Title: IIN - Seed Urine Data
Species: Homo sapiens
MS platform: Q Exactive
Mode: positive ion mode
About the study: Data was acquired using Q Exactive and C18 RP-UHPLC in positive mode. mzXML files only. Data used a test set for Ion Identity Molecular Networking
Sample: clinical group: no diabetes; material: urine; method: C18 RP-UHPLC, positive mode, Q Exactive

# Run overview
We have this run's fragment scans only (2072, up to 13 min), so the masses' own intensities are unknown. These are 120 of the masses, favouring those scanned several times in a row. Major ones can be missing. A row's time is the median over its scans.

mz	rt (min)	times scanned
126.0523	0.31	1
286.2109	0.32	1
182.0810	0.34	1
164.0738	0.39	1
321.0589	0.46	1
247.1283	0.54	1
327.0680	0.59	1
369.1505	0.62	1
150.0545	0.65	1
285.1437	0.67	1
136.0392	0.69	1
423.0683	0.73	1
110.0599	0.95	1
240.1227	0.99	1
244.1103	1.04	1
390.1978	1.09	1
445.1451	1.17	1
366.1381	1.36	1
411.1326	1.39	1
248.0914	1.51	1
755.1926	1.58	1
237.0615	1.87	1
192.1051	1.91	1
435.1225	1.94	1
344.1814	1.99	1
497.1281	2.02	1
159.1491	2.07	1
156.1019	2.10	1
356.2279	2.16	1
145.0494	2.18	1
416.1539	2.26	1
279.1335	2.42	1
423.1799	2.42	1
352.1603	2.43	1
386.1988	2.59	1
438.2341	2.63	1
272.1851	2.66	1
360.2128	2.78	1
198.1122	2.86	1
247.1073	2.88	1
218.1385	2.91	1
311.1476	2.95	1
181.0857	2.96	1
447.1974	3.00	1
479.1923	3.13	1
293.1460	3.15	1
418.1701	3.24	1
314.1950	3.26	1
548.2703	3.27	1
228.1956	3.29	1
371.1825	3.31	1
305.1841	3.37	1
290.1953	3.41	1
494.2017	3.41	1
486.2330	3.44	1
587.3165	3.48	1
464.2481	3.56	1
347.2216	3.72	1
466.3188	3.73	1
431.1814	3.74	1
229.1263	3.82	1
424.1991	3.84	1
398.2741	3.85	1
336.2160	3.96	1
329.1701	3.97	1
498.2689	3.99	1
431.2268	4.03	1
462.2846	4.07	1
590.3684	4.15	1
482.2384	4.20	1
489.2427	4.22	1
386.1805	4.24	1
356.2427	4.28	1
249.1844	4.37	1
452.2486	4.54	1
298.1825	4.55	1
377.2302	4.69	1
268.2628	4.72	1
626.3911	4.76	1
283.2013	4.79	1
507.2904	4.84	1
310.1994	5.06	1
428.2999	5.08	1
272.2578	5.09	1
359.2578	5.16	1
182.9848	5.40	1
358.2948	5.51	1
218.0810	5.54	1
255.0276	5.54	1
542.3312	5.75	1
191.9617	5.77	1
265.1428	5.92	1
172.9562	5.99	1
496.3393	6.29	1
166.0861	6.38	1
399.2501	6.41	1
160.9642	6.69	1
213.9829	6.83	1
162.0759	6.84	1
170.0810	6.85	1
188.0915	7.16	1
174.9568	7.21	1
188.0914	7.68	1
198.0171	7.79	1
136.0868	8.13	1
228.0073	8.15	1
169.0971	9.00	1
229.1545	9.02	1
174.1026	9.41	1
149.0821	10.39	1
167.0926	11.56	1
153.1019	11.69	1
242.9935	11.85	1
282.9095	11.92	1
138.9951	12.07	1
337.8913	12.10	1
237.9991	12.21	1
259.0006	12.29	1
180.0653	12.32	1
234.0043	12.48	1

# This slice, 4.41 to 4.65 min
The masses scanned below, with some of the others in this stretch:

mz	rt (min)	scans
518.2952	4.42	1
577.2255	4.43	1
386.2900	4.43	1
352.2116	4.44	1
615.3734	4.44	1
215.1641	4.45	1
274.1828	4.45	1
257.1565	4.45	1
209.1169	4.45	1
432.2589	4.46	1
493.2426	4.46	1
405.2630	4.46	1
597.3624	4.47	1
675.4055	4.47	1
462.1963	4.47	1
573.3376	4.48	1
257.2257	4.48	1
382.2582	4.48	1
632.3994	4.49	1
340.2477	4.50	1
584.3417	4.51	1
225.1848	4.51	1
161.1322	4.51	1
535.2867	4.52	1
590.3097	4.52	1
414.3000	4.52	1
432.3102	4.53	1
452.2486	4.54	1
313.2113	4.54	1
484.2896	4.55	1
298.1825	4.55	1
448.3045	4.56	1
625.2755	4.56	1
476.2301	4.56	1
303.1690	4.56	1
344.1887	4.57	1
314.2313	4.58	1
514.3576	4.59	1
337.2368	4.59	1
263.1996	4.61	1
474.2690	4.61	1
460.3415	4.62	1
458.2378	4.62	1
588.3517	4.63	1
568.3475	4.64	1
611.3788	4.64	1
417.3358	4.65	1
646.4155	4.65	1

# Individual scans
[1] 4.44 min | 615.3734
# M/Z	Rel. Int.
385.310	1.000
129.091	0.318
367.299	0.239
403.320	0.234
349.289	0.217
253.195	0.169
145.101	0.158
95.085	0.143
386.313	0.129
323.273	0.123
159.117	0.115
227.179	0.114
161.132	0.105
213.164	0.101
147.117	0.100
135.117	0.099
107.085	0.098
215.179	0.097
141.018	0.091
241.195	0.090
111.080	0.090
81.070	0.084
Ion C32H55O11+, likely [M+H]+ of C32H54O11; structure open. (p = 0.96). Likely class: Steroids and steroid derivatives.
Peaks:
81.070: C6H9+
95.085: C7H11+
107.085: C8H11+
111.080: C7H11O+
129.091: C7H13O2+
135.117: C10H15+
141.018: C6H5O4+
145.101: C11H13+
147.117: C11H15+
159.117: C12H15+
161.132: C12H17+
213.164: C16H21+
215.179: C16H23+
227.179: C17H23+
241.195: C18H25+
253.195: C19H25+
323.273: C24H35+
385.310: C26H41O2+
403.320: C26H43O3+

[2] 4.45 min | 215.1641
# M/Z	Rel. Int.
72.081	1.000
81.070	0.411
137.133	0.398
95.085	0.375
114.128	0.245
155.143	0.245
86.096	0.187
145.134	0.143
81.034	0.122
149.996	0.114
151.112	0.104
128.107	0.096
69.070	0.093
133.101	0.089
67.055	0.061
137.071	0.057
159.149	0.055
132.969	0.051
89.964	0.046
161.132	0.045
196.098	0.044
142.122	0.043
Mass differences fit C2H4O2 to 155.143. Fragments with one fitting formula: 155.143 C10H19O+, 145.134 C7H17N2O+, 137.133 C10H17+, 95.085 C7H11+, 81.070 C6H9+, 69.070 C5H9+, 67.055 C5H7+.

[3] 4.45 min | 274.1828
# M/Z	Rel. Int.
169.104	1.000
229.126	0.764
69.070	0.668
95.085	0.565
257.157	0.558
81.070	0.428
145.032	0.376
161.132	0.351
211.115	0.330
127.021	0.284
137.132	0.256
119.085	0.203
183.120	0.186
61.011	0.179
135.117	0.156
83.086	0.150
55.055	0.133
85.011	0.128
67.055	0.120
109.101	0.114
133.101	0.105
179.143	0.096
Ion formula C14H28NO2S+; adduct and structure open. (p = 0.93).
Peaks:
55.055: C4H7+
61.011: C2H5S+
67.055: C5H7+
69.070: C5H9+
81.070: C6H9+
83.086: C6H11+
85.011: C4H5S+
95.085: C7H11+
109.101: C8H13+
119.085: C9H11+
127.021: C6H7OS+
133.101: C10H13+
135.117: C10H15+
137.132: C10H17+
145.032: C6H9O2S+
161.132: C12H17+
169.104: C10H17S+
179.143: C12H19O+
183.120: C11H19S+ loss of C3H9NO2
211.115: C12H19OS+
229.126: C12H21O2S+ loss of C2H7N
257.157: C14H25O2S+ loss of NH3

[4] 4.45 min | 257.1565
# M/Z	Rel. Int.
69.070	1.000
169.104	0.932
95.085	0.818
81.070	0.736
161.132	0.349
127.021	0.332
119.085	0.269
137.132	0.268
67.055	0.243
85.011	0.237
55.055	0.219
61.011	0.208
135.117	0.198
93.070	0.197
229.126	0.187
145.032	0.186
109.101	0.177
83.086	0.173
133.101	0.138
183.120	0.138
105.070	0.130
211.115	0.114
Ion formula probably C14H25O2S+. (p = 0.72).
Peaks:
55.055: C4H7+
61.011: C2H5S+
67.055: C5H7+
69.070: C5H9+
81.070: C6H9+
83.086: C6H11+
85.011: C4H5S+
93.070: C7H9+
95.085: C7H11+
105.070: C8H9+
109.101: C8H13+
119.085: C9H11+
127.021: C6H7OS+
133.101: C10H13+
135.117: C10H15+
137.132: C10H17+
145.032: C6H9O2S+
161.132: C12H17+
169.104: C10H17S+ loss of C4H8O2
183.120: C11H19S+ loss of C3H6O2
211.115: C12H19OS+ loss of C2H6O
229.126: C12H21O2S+ loss of C2H4

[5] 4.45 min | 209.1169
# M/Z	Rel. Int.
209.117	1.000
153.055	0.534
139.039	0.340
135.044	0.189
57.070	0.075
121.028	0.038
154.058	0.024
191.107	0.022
Ion formula C12H17O3+; adduct and structure open. (p = 1.00).
Peaks:
57.070: C4H9+
121.028: C7H5O2+ loss of C5H12O
135.044: C8H7O2+ loss of C4H10O
139.039: C7H7O3+ loss of C5H10
153.055: C8H9O3+ loss of C4H8
191.107: C12H15O2+ loss of H2O
209.117: precursor

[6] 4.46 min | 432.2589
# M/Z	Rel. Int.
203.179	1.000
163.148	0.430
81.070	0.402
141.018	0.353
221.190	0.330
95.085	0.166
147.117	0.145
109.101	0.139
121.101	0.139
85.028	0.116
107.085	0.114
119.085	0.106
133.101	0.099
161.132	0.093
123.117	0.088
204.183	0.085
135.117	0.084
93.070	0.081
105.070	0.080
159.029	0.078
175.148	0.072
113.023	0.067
Ion C21H38NO8+, likely [M+NH4]+ of C21H34O8; structure open. (p = 0.92).
Peaks:
81.070: C6H9+
85.028: C4H5O2+
93.070: C7H9+
95.085: C7H11+
105.070: C8H9+
107.085: C8H11+
109.101: C8H13+
113.023: C5H5O3+
119.085: C9H11+
121.101: C9H13+
123.117: C9H15+
133.101: C10H13+
135.117: C10H15+
141.018: C6H5O4+
147.117: C11H15+
159.029: C6H7O5+
161.132: C12H17+
163.148: C12H19+
175.148: C13H19+
203.179: C15H23+
221.190: C15H25O+

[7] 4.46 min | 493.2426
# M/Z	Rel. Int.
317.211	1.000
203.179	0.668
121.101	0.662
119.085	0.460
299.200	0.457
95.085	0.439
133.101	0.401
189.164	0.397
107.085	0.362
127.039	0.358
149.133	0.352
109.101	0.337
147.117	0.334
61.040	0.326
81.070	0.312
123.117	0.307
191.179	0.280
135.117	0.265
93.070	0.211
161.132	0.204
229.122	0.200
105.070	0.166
Ion formula probably C26H37O9+. (p = 0.56).
Peaks:
81.070: C6H9+
93.070: C7H9+
95.085: C7H11+
105.070: C8H9+
107.085: C8H11+
109.101: C8H13+
119.085: C9H11+
121.101: C9H13+
123.117: C9H15+
127.039: C6H7O3+
133.101: C10H13+
135.117: C10H15+
147.117: C11H15+
149.133: C11H17+
161.132: C12H17+
189.164: C14H21+
191.179: C14H23+
203.179: C15H23+
229.122: C15H17O2+
299.200: C20H27O2+
317.211: C20H29O3+

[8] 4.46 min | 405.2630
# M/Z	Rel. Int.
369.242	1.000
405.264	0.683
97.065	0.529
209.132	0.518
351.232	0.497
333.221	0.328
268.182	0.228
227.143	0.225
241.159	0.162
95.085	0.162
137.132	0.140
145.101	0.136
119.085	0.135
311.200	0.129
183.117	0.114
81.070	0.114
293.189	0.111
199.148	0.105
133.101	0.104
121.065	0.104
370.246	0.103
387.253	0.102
[M+H]+ of C24H36O5; a weak lead is 7alpha,12alpha-dihydroxy-3-oxochol-4-en-24-oate, CC(CCC(=O)O)C1CCC2C3C(O)CC4=CC(=O)CCC4(C)C3CC(O)C12C or something close to it. (p = 0.51).
Peaks:
81.070: C6H9+
95.085: C7H11+
97.065: C6H9O+
119.085: C9H11+
121.065: C8H9O+
133.101: C10H13+
137.132: C10H17+
145.101: C11H13+
183.117: C14H15+
199.148: C15H19+
209.132: C16H17+
227.143: C16H19O+
241.159: C17H21O+
268.182: C19H24O+•
293.189: C21H25O+
311.200: C21H27O2+
333.221: C24H29O+
351.232: C24H31O2+ loss of 3 H2O
369.242: C24H33O3+ loss of 2 H2O
387.253: C24H35O4+ loss of H2O
405.264: precursor
Possible structures for C24H36O5 [M+H]+ (probability):
7alpha,12alpha-dihydroxy-3-oxochol-4-en-24-oate, CC(CCC(=O)O)C1CCC2C3C(O)CC4=CC(=O)CCC4(C)C3CC(O)C12C: 0.36
3alpha,12alpha-Dihydroxy-6-oxo-5beta-chol-7-en-24-oic Acid, CC(CCC(=O)O)C1CCC2C3=CC(=O)C4CC(O)CCC4(C)C3CC(O)C21C: 0.12
other: 0.52

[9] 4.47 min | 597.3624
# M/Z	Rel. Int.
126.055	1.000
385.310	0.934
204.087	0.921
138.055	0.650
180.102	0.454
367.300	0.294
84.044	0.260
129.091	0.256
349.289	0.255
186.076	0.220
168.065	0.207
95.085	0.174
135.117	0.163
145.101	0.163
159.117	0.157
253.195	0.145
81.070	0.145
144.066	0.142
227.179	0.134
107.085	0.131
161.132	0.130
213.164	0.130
Ion formula probably C32H53O10+. Much of the strong signal is not assigned to this ion.

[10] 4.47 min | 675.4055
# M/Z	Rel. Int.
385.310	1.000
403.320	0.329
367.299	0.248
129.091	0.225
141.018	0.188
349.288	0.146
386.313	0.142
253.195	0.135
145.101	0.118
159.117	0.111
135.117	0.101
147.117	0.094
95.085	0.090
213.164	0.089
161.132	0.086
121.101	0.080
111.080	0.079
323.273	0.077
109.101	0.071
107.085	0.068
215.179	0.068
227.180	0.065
Fragments with one fitting formula: 161.132 C12H17+, 159.117 C12H15+, 147.117 C11H15+, 145.101 C11H13+, 135.117 C10H15+, 121.101 C9H13+, 111.080 C7H11O+, 109.101 C8H13+, 107.085 C8H11+, 95.085 C7H11+. Ranked ion formulas (unconfirmed): C33H59N2O12+ 0.13.

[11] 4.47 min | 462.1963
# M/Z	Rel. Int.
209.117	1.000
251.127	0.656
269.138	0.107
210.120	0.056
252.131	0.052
Ion C20H32NO11+, likely [M+NH4]+ of C20H28O11; structure open. (p = 0.99).
Peaks:
209.117: C12H17O3+
251.127: C14H19O4+
269.138: C14H21O5+

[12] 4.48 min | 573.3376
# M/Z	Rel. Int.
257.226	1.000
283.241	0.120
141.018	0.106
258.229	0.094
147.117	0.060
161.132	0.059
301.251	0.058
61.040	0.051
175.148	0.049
Fragments with one fitting formula: 161.132 C12H17+, 147.117 C11H15+. Ranked ion formulas (unconfirmed): C28H49N2O10+ 0.34.

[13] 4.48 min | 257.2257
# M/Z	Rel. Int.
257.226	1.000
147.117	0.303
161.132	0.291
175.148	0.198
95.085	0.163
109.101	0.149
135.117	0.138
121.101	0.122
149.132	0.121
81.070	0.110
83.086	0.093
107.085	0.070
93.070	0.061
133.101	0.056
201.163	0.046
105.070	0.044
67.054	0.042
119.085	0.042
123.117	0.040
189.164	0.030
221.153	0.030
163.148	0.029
Ion formula C19H29+; adduct and structure open. (p = 1.00). Likely class: Steroids and steroid derivatives.
Peaks:
67.054: C5H7+
81.070: C6H9+
83.086: C6H11+
93.070: C7H9+
95.085: C7H11+
105.070: C8H9+
107.085: C8H11+
109.101: C8H13+
119.085: C9H11+
121.101: C9H13+
123.117: C9H15+
133.101: C10H13+
135.117: C10H15+
147.117: C11H15+
149.132: C11H17+
161.132: C12H17+ loss of C7H12
163.148: C12H19+ loss of C7H10
175.148: C13H19+ loss of C6H10
189.164: C14H21+ loss of C5H8
201.163: C15H21+ loss of C4H8
257.226: precursor

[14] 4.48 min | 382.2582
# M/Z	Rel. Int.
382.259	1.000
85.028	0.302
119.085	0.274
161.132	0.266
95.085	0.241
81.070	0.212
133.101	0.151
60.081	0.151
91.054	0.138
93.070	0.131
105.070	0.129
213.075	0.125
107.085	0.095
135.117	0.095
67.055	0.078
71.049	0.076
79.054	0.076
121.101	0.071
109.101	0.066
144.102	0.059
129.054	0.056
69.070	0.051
Level 3: CAR 14:3;O | C21H35NO5 | [M+H]+. Only the carbons, unsaturation and extra oxygens of the chain are known.
Peaks:
60.081: C3H10N+
67.055: C5H7+
69.070: C5H9+
71.049: C4H7O+
79.054: C6H7+
81.070: C6H9+
85.028: C4H5O2+
91.054: C7H7+
93.070: C7H9+
95.085: C7H11+
105.070: C8H9+
107.085: C8H11+
109.101: C8H13+
119.085: C9H11+
121.101: C9H13+
129.054: C6H9O3+
133.101: C10H13+
135.117: C10H15+
144.102: C7H14NO2+
161.132: C12H17+
213.075: C10H13O5+
382.259: precursor

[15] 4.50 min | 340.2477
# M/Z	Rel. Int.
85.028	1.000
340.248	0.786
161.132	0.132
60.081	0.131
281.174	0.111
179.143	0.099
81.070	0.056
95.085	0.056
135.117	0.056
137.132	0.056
Level 3: CAR 12:2 | C19H33NO4 | [M+H]+. The chain is known only by its carbons and double bonds.
Peaks:
60.081: C3H10N+
81.070: C6H9+
85.028: C4H5O2+
95.085: C7H11+
135.117: C10H15+
137.132: C10H17+
161.132: C12H17+
179.143: C12H19O+
281.174: C16H25O4+ loss of C3H9N
340.248: precursor

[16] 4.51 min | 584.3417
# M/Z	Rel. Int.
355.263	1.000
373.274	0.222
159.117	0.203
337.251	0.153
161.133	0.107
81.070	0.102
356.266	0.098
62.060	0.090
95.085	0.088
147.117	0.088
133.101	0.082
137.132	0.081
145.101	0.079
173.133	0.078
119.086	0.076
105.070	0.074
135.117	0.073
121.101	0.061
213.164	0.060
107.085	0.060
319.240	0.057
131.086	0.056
Ion formula C30H50NO10+; adduct and structure open. (p = 0.95).
Peaks:
81.070: C6H9+
95.085: C7H11+
105.070: C8H9+
107.085: C8H11+
119.086: C9H11+
121.101: C9H13+
131.086: C10H11+
133.101: C10H13+
135.117: C10H15+
137.132: C10H17+
145.101: C11H13+
147.117: C11H15+
159.117: C12H15+
161.133: C12H17+
173.133: C13H17+
213.164: C16H21+
355.263: C24H35O2+
373.274: C24H37O3+

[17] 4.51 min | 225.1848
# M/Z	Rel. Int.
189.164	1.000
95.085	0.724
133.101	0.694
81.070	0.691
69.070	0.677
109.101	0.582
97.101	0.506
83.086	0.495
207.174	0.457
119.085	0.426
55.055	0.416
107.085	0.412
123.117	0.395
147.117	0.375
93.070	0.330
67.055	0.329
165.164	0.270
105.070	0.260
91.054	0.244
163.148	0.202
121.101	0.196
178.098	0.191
Ion formula C14H25O2+; adduct and structure open. (p = 1.00).
Peaks:
55.055: C4H7+
67.055: C5H7+
69.070: C5H9+
81.070: C6H9+
83.086: C6H11+
91.054: C7H7+
93.070: C7H9+
95.085: C7H11+
97.101: C7H13+
105.070: C8H9+
107.085: C8H11+
109.101: C8H13+
119.085: C9H11+
121.101: C9H13+
123.117: C9H15+
147.117: C11H15+
163.148: C12H19+ loss of C2H6O2
165.164: C12H21+ loss of C2H4O2
189.164: C14H21+ loss of 2 H2O
207.174: C14H23O+ loss of H2O

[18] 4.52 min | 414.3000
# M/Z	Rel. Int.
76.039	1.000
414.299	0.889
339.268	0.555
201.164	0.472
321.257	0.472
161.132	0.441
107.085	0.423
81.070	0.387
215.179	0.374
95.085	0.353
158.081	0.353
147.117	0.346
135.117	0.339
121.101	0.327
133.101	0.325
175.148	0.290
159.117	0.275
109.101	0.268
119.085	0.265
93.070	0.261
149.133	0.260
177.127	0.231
Ion formula C26H40NO3+; adduct and structure open. (p = 1.00). Likely class: Steroids and steroid derivatives.
Peaks:
76.039: C2H6NO2+
81.070: C6H9+
93.070: C7H9+
95.085: C7H11+
107.085: C8H11+
109.101: C8H13+
119.085: C9H11+
121.101: C9H13+
133.101: C10H13+
135.117: C10H15+
147.117: C11H15+
149.133: C11H17+
158.081: C7H12NO3+
159.117: C12H15+
161.132: C12H17+
175.148: C13H19+
177.127: C12H17O+
201.164: C15H21+
215.179: C16H23+
321.257: C24H33+ loss of C2H7NO3
339.268: C24H35O+ loss of C2H5NO2
414.299: precursor

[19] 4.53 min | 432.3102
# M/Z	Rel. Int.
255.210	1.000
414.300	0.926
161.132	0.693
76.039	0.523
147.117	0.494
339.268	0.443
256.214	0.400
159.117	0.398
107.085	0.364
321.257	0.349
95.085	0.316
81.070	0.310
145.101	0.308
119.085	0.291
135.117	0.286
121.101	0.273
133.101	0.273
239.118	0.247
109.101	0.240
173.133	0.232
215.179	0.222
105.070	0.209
Ion formula C26H42NO4+; adduct and structure open. (p = 1.00).
Peaks:
76.039: C2H6NO2+
81.070: C6H9+
95.085: C7H11+
105.070: C8H9+
107.085: C8H11+
109.101: C8H13+
119.085: C9H11+
121.101: C9H13+
133.101: C10H13+
135.117: C10H15+
145.101: C11H13+
147.117: C11H15+
159.117: C12H15+
161.132: C12H17+
173.133: C13H17+
215.179: C16H23+
255.210: C19H27+
321.257: C24H33+
339.268: C24H35O+ loss of C2H7NO3
414.300: C26H40NO3+ loss of H2O

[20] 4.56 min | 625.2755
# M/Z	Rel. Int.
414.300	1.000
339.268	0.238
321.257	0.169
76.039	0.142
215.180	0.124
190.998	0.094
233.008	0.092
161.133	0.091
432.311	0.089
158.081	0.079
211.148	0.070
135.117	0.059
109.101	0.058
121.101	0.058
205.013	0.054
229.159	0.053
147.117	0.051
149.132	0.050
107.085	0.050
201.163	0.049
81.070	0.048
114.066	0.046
Fragments with one fitting formula: 161.133 C12H17+, 158.081 C7H12NO3+, 147.117 C11H15+, 135.117 C10H15+, 121.101 C9H13+, 109.101 C8H13+, 76.039 C2H6NO2+.

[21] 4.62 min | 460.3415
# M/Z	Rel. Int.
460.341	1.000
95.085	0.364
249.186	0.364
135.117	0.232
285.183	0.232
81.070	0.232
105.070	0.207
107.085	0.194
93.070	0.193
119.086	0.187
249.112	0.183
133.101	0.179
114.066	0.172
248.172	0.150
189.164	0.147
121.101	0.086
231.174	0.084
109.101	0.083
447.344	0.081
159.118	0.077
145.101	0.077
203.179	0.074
Ion formula probably C28H46NO4+. (p = 0.78).
Peaks:
81.070: C6H9+
93.070: C7H9+
95.085: C7H11+
105.070: C8H9+
107.085: C8H11+
109.101: C8H13+
119.086: C9H11+
121.101: C9H13+
133.101: C10H13+
135.117: C10H15+
145.101: C11H13+
159.118: C12H15+
189.164: C14H21+
203.179: C15H23+
231.174: C16H23O+
249.112: C14H17O4+
249.186: C16H25O2+
285.183: C19H25O2+
460.341: precursor

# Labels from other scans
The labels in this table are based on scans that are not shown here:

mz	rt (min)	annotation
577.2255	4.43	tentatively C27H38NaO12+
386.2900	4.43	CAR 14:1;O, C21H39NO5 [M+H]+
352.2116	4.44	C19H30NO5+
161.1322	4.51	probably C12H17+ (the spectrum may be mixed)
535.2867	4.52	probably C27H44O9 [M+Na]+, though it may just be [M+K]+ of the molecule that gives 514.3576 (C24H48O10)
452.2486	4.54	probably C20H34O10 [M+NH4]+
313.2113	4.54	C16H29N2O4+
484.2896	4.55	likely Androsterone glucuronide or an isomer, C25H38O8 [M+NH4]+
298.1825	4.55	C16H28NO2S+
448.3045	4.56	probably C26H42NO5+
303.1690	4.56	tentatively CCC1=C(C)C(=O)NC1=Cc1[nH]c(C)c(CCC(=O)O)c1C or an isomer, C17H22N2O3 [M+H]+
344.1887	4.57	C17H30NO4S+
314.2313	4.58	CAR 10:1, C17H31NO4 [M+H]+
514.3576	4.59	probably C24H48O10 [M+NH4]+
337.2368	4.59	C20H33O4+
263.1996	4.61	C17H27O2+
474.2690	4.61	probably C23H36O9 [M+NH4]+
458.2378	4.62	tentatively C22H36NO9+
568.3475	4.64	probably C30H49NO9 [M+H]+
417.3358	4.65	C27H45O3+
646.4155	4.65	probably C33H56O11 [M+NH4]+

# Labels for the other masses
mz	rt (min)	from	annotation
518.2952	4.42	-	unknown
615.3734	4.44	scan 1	probably C32H54O11 [M+H]+
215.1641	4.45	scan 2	unknown
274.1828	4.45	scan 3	C14H28NO2S+
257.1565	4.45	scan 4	tentatively C14H25O2S+
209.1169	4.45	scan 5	C12H17O3+
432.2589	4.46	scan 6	probably C21H34O8 [M+NH4]+
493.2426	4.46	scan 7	tentatively C26H37O9+
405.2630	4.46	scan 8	tentatively 7alpha,12alpha-dihydroxy-3-oxochol-4-en-24-oate or an isomer, C24H36O5 [M+H]+
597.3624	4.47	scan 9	tentatively C32H53O10+ (the spectrum may be mixed)
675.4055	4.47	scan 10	unknown
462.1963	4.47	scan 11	probably C20H28O11 [M+NH4]+
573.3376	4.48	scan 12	unknown
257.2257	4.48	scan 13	C19H29+
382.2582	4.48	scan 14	CAR 14:3;O, C21H35NO5 [M+H]+
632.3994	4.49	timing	probably [M+NH4]+ of the molecule that gives 615.3734 (C32H54O11)
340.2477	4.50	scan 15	CAR 12:2, C19H33NO4 [M+H]+
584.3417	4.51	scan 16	C30H50NO10+
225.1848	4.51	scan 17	C14H25O2+
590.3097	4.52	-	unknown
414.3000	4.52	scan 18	C26H40NO3+
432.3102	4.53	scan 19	C26H42NO4+
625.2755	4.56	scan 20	unknown
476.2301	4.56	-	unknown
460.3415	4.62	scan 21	tentatively C28H46NO4+
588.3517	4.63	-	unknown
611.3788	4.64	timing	probably [M+H-H2O]+ of the molecule that gives 646.4155 (C33H56O11)

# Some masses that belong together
- At 4.44 min, 2 masses probably come from one molecule, C32H54O11: 615.3734 [M+H]+ and 632.3994 [M+NH4]+.
- At 4.65 min, 2 masses probably come from one molecule, C33H56O11: 646.4155 [M+NH4]+ and 611.3788 [M+H-H2O]+.